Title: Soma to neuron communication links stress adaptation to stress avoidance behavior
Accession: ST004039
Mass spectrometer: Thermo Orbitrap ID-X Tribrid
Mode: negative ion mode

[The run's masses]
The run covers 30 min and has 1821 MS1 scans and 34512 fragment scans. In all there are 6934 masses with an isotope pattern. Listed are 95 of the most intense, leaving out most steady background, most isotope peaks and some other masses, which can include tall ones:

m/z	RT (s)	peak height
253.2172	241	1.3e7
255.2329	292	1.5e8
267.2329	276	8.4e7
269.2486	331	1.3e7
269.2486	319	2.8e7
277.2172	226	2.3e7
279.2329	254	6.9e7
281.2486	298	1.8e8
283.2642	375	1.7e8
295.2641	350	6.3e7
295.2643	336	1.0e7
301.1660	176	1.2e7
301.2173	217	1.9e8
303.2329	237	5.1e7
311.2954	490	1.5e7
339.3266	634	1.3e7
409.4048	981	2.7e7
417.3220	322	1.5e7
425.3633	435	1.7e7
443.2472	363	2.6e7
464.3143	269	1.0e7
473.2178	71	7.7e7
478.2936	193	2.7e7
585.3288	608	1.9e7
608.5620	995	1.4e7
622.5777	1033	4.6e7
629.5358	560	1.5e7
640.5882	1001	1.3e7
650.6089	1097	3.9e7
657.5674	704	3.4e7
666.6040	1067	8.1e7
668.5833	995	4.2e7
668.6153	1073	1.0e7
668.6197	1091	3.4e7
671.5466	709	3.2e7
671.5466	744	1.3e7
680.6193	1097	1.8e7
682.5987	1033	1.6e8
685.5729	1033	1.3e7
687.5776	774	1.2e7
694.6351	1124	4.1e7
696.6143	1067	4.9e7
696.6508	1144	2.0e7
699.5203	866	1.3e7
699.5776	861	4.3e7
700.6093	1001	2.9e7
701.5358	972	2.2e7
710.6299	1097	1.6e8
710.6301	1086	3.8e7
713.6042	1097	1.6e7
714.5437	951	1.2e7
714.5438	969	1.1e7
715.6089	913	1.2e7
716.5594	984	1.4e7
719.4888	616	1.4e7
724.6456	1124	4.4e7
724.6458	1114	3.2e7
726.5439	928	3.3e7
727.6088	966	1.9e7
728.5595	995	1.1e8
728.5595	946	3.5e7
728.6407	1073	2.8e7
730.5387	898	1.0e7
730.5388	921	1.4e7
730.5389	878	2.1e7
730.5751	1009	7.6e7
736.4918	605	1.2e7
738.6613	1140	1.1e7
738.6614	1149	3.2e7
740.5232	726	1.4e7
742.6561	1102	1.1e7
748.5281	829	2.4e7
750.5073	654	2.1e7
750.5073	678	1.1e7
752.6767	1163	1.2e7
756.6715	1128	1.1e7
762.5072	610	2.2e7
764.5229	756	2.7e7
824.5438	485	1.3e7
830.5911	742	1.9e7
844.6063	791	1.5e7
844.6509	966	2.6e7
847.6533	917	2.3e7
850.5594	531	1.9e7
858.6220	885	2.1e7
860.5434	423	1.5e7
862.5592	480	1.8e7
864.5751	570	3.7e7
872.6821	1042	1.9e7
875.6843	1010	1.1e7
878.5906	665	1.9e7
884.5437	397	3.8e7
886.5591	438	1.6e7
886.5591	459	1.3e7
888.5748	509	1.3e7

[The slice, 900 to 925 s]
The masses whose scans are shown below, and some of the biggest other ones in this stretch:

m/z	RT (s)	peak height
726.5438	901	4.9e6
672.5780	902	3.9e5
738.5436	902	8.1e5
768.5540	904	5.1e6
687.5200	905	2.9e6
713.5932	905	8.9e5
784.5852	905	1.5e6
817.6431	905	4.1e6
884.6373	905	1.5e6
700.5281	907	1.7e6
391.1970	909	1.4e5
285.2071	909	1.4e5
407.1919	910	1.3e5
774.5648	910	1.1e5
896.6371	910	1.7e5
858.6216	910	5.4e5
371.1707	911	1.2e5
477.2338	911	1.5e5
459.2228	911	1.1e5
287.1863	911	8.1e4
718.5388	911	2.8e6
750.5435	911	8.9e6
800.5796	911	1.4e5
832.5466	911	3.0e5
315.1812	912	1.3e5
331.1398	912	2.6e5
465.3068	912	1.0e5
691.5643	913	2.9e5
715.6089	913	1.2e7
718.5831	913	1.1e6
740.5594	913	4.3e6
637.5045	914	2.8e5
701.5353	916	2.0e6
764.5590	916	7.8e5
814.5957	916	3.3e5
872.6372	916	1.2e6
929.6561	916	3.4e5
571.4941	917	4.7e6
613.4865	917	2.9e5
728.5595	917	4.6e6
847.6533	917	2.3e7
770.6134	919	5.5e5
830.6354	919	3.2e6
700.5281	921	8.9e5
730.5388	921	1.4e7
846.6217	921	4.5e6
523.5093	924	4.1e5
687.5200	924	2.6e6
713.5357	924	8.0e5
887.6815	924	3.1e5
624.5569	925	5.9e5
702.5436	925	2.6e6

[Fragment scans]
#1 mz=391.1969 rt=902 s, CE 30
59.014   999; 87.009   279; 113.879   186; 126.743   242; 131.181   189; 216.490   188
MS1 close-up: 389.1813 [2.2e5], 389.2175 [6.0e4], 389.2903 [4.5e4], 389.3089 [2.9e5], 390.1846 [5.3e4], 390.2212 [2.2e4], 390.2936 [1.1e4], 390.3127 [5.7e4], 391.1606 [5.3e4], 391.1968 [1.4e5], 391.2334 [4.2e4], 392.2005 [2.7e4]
Composition C18H31O9-; not identified further.
Annotated peaks:
- 87.009 = C3H3O3-
- 59.014 = C2H3O2-

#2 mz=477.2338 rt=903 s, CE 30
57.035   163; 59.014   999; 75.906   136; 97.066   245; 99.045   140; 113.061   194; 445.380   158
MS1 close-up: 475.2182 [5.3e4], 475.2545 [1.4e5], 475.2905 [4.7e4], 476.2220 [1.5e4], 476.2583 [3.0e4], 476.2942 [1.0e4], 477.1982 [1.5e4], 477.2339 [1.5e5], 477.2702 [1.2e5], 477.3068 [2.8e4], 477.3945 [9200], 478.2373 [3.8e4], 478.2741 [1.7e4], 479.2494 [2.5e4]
Ion formula probably C22H37O11-. The spectrum may be mixed.
Annotated peaks:
- 113.061 = C6H9O2-
- 99.045 = C5H7O2-
- 97.066 = C6H9O-
- 59.014 = C2H3O2-
- 57.035 = C3H5O-

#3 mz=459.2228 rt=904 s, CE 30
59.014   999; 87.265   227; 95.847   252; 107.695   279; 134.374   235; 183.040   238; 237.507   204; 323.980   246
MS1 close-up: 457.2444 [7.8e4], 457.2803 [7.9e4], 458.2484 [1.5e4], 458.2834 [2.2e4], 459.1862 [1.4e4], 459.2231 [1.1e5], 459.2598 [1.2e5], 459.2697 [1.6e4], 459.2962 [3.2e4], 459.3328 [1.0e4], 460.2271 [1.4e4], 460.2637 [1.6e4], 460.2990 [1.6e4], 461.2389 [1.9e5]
Composition C22H35O10-; not identified further. A better scan would help confirm this. Some main peaks are unassigned, so the spectrum may be mixed. The spectrum may be mixed.

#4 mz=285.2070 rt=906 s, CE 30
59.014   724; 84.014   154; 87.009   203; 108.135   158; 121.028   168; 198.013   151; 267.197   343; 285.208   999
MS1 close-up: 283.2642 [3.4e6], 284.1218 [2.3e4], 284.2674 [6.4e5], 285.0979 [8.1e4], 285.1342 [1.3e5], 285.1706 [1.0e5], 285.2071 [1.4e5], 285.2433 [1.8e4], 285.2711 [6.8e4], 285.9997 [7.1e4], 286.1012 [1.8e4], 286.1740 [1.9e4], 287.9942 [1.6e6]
Composition C16H29O4-; not identified further.
Annotated peaks:
- 285.208 = precursor
- 267.197 = C16H27O3-
- 87.009 = C3H3O3-
- 59.014 = C2H3O2-

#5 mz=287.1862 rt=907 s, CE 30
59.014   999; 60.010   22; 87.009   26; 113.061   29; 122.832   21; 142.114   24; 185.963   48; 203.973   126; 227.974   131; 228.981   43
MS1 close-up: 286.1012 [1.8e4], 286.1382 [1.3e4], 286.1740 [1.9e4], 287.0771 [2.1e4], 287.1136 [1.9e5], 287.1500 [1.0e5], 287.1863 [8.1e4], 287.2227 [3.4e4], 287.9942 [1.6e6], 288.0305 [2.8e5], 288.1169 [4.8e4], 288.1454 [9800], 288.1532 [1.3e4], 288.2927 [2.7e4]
Composition C15H27O5-; not identified further. This ion alone may not settle the call.
Annotated peaks:
- 59.014 = C2H3O2-

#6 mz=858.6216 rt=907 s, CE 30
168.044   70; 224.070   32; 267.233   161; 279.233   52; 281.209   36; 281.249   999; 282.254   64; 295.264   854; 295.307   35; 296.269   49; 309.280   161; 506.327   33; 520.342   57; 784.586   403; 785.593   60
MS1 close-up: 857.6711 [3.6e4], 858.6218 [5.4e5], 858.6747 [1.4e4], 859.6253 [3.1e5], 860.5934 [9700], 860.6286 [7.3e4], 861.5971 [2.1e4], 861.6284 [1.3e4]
Lipid: PC 18:1_19:1 (C45H86NO8P, [M+CH3COO]-).
Annotated peaks:
- 784.586 = C44H83NO8P-
- 520.342 = C26H51NO7P-
- 309.280 = C20H37O2-
- 295.264 = C19H35O2-
- 281.249 = C18H33O2-
- 279.233 = C18H31O2-
- 267.233 = C17H31O2-
- 168.044 = C4H11NO4P-

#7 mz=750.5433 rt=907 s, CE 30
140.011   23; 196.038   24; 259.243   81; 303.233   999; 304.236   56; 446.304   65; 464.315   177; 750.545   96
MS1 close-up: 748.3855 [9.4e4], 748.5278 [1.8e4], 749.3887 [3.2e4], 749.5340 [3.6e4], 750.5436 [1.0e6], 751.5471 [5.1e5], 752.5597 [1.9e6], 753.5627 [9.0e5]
Composition C43H77NO7P-; not identified further. Class: Glycerophospholipids.
Annotated peaks:
- 750.545 = precursor
- 464.315 = C23H47NO6P-
- 446.304 = C23H45NO5P-
- 303.233 = C20H31O2-
- 259.243 = C19H31-

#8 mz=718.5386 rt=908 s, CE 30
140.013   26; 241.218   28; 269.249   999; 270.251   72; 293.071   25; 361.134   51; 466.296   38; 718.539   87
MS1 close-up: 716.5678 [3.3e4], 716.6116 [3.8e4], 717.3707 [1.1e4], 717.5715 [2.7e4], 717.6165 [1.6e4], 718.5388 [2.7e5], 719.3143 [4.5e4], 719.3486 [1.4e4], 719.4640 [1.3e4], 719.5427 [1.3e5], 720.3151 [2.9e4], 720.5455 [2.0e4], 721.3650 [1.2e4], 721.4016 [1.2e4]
[M-H]- of PE 17:0_17:0, C39H78NO8P (rule-based lipid annotation).
Annotated peaks:
- 718.539 = precursor
- 269.249 = C17H33O2-

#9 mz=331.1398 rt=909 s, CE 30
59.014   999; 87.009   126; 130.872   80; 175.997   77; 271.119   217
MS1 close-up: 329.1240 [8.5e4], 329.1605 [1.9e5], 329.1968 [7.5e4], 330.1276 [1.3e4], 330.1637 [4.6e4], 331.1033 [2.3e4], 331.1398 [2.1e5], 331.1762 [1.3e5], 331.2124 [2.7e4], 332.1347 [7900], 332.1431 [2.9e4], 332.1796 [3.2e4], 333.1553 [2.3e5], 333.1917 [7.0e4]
Composition C15H23O8-; not identified further.
Annotated peaks:
- 271.119 = C13H19O6-
- 87.009 = C3H3O3-
- 59.014 = C2H3O2-

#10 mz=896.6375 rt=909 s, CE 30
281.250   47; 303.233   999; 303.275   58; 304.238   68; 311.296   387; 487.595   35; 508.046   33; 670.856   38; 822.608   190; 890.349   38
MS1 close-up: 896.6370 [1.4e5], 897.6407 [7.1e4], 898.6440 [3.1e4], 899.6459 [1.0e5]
Ion C50H91NO10P-, likely [M+CH3COO]- of C48H88NO8P; structure open. Class: Glycerophospholipids.
Annotated peaks:
- 311.296 = C20H39O2-
- 303.233 = C20H31O2-

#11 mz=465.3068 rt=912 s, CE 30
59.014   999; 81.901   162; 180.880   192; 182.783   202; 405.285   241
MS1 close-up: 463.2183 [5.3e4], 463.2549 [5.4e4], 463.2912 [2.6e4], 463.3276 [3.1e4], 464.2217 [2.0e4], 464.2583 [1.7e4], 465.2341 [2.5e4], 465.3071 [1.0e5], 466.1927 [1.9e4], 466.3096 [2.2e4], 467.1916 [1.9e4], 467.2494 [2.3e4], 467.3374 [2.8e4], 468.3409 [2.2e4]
Formula candidates: C23H45O9-, score 0.59. If C23H45O9-: fragment formulas: 405.285 C21H41O7-, 59.014 C2H3O2-. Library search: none.

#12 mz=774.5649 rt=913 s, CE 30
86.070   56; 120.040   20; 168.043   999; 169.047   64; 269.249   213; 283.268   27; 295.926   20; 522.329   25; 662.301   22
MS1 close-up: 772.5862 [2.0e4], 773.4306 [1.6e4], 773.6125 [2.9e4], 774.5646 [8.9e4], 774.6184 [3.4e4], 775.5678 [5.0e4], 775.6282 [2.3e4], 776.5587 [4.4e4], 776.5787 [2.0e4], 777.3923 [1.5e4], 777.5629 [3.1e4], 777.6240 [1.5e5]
Composition C42H81NO9P-; not identified further. Class: Glycerophospholipids. This ion alone may not settle the call.
Annotated peaks:
- 269.249 = C17H33O2-
- 168.043 = C4H11NO4P-

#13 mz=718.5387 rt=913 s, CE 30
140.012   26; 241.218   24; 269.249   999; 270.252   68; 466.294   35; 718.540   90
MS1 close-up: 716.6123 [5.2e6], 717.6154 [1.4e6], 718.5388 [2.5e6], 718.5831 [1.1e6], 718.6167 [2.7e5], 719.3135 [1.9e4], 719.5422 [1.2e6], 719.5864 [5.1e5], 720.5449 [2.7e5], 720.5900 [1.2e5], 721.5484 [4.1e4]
Level 3: PE 17:0_17:0 | C39H78NO8P | [M-H]-.
Annotated peaks:
- 718.540 = precursor
- 269.249 = C17H33O2-

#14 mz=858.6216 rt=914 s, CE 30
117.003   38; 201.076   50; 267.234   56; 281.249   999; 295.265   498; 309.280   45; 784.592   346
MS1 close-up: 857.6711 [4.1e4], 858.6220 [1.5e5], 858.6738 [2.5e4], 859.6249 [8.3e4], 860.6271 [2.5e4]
Ion formula probably C47H89NO10P-.
Annotated peaks:
- 309.280 = C20H37O2-
- 295.265 = C19H35O2-
- 281.249 = C18H33O2-
- 267.234 = C17H31O2-
- 201.076 = C9H13O5-

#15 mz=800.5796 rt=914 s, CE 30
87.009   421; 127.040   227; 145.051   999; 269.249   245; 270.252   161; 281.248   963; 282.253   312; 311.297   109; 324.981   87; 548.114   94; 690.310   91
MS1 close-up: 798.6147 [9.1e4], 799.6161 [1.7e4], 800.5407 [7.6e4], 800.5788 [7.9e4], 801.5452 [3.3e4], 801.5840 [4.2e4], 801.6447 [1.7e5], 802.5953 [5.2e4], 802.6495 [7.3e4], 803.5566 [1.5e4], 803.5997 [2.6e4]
Ion formula probably C44H83NO9P-.
Annotated peaks:
- 281.248 = C18H33O2-
- 269.249 = C17H33O2-
- 145.051 = C6H9O4-
- 127.040 = C6H7O3-
- 87.009 = C3H3O3-

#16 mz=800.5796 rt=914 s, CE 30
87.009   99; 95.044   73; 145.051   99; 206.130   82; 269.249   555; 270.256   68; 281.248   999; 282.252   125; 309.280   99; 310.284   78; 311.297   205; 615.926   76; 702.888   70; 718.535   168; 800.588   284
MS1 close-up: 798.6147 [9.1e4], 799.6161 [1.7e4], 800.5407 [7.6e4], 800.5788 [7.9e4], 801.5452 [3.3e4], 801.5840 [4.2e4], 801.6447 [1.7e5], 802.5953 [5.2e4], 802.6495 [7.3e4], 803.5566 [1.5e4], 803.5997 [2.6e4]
Ion C44H83NO9P-, likely [M-H]- of C44H84NO9P; structure open. Class: Glycerophospholipids. A better scan would help confirm this.
Annotated peaks:
- 800.588 = precursor
- 309.280 = C20H37O2-
- 281.248 = C18H33O2-
- 269.249 = C17H33O2-
- 145.051 = C6H9O4-
- 87.009 = C3H3O3-

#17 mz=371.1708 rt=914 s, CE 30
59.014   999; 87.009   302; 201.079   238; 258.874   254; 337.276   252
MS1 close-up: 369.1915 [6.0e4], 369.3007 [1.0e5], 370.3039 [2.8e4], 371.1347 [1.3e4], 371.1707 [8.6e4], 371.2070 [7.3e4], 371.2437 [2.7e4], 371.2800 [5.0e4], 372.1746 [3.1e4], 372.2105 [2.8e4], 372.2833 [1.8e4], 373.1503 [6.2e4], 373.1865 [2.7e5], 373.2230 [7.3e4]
Ion formula probably C18H27O8-. The spectrum may be mixed.
Annotated peaks:
- 87.009 = C3H3O3-
- 59.014 = C2H3O2-

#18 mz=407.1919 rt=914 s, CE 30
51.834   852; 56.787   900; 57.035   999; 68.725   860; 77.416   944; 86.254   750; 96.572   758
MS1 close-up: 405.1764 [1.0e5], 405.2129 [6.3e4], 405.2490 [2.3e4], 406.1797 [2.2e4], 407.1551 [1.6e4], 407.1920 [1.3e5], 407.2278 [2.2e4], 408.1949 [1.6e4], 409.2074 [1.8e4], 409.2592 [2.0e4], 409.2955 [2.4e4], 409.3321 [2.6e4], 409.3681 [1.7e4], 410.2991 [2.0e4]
Composition C18H31O10-; not identified further. This ion alone may not settle the call. Some main peaks are unassigned, so the spectrum may be mixed.

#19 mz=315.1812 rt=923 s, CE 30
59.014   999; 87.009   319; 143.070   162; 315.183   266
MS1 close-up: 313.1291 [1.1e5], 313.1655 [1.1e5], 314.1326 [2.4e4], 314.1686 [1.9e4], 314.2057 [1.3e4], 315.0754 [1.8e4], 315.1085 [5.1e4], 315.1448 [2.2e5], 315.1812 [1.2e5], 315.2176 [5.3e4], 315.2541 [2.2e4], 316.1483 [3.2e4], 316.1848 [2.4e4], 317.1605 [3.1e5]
Composition C16H27O6-; not identified further.
Annotated peaks:
- 315.183 = precursor
- 87.009 = C3H3O3-
- 59.014 = C2H3O2-

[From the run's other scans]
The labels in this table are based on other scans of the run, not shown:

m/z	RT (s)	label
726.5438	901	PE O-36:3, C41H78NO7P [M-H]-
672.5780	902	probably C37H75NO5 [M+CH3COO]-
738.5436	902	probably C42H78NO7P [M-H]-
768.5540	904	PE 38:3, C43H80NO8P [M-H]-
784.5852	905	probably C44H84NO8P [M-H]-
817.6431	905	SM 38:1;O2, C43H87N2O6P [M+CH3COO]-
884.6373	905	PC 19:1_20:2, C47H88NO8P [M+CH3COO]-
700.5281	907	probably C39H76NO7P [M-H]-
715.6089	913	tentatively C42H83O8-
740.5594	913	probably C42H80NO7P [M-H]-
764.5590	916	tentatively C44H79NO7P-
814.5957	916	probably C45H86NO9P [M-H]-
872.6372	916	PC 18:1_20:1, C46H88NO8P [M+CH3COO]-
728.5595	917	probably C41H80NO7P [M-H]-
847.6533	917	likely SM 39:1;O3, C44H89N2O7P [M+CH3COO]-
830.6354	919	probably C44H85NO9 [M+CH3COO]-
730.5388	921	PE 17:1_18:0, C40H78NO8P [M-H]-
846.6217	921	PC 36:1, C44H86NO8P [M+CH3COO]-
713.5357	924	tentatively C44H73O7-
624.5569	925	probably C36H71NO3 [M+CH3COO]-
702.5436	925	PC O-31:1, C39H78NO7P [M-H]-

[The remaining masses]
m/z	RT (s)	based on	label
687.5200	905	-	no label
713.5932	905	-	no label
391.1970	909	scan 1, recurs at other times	C18H31O9- (perhaps background, or a peak's tail)
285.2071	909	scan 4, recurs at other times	C16H29O4- (perhaps background, or a peak's tail)
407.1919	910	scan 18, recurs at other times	probably C18H31O10- (the spectrum may be mixed) (perhaps background, or a peak's tail)
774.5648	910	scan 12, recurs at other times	probably C42H81NO9P- (perhaps background, or a peak's tail)
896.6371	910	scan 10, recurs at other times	probably C48H88NO8P [M+CH3COO]- (perhaps background, or a peak's tail)
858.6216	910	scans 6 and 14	PC 18:1_19:1, C45H86NO8P [M+CH3COO]-
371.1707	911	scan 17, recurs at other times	tentatively C18H27O8- (the spectrum may be mixed) (perhaps background, or a peak's tail)
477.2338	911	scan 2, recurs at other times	tentatively C22H37O11- (the spectrum may be mixed) (perhaps background, or a peak's tail)
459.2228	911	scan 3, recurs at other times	probably C22H35O10- (the spectrum may be mixed) (perhaps background, or a peak's tail)
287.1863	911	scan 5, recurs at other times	probably C15H27O5- (perhaps background, or a peak's tail)
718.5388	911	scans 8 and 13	PE 17:0_17:0, C39H78NO8P [M-H]-
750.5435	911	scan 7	C43H77NO7P-
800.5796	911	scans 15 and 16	probably C44H84NO9P [M-H]-
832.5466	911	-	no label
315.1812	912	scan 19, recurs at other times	C16H27O6- (perhaps background, or a peak's tail)
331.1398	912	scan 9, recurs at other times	C15H23O8- (perhaps background, or a peak's tail)
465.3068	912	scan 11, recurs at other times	no label (perhaps background, or a peak's tail)
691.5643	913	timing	probably [M+Cl]- of the molecule that gives 715.6089 (tentatively C40H80O6)
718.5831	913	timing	probably [M+NO3]- of the molecule that gives 715.6089 (tentatively C40H80O6)
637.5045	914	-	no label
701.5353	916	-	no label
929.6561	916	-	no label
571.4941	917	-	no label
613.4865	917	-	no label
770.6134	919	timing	probably [M-H]- of the molecule that gives 830.6354 (C44H85NO9)
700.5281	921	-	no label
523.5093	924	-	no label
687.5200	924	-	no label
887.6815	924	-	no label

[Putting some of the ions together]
- At 913 s, 3 masses probably come from one molecule, C40H80O6: 715.6089 [M+CH3COO]-, 691.5643 [M+Cl]- and 718.5831 [M+NO3]-.
- At 919 s, 2 masses probably come from one molecule, C44H85NO9: 830.6354 [M+CH3COO]- and 770.6134 [M-H]-.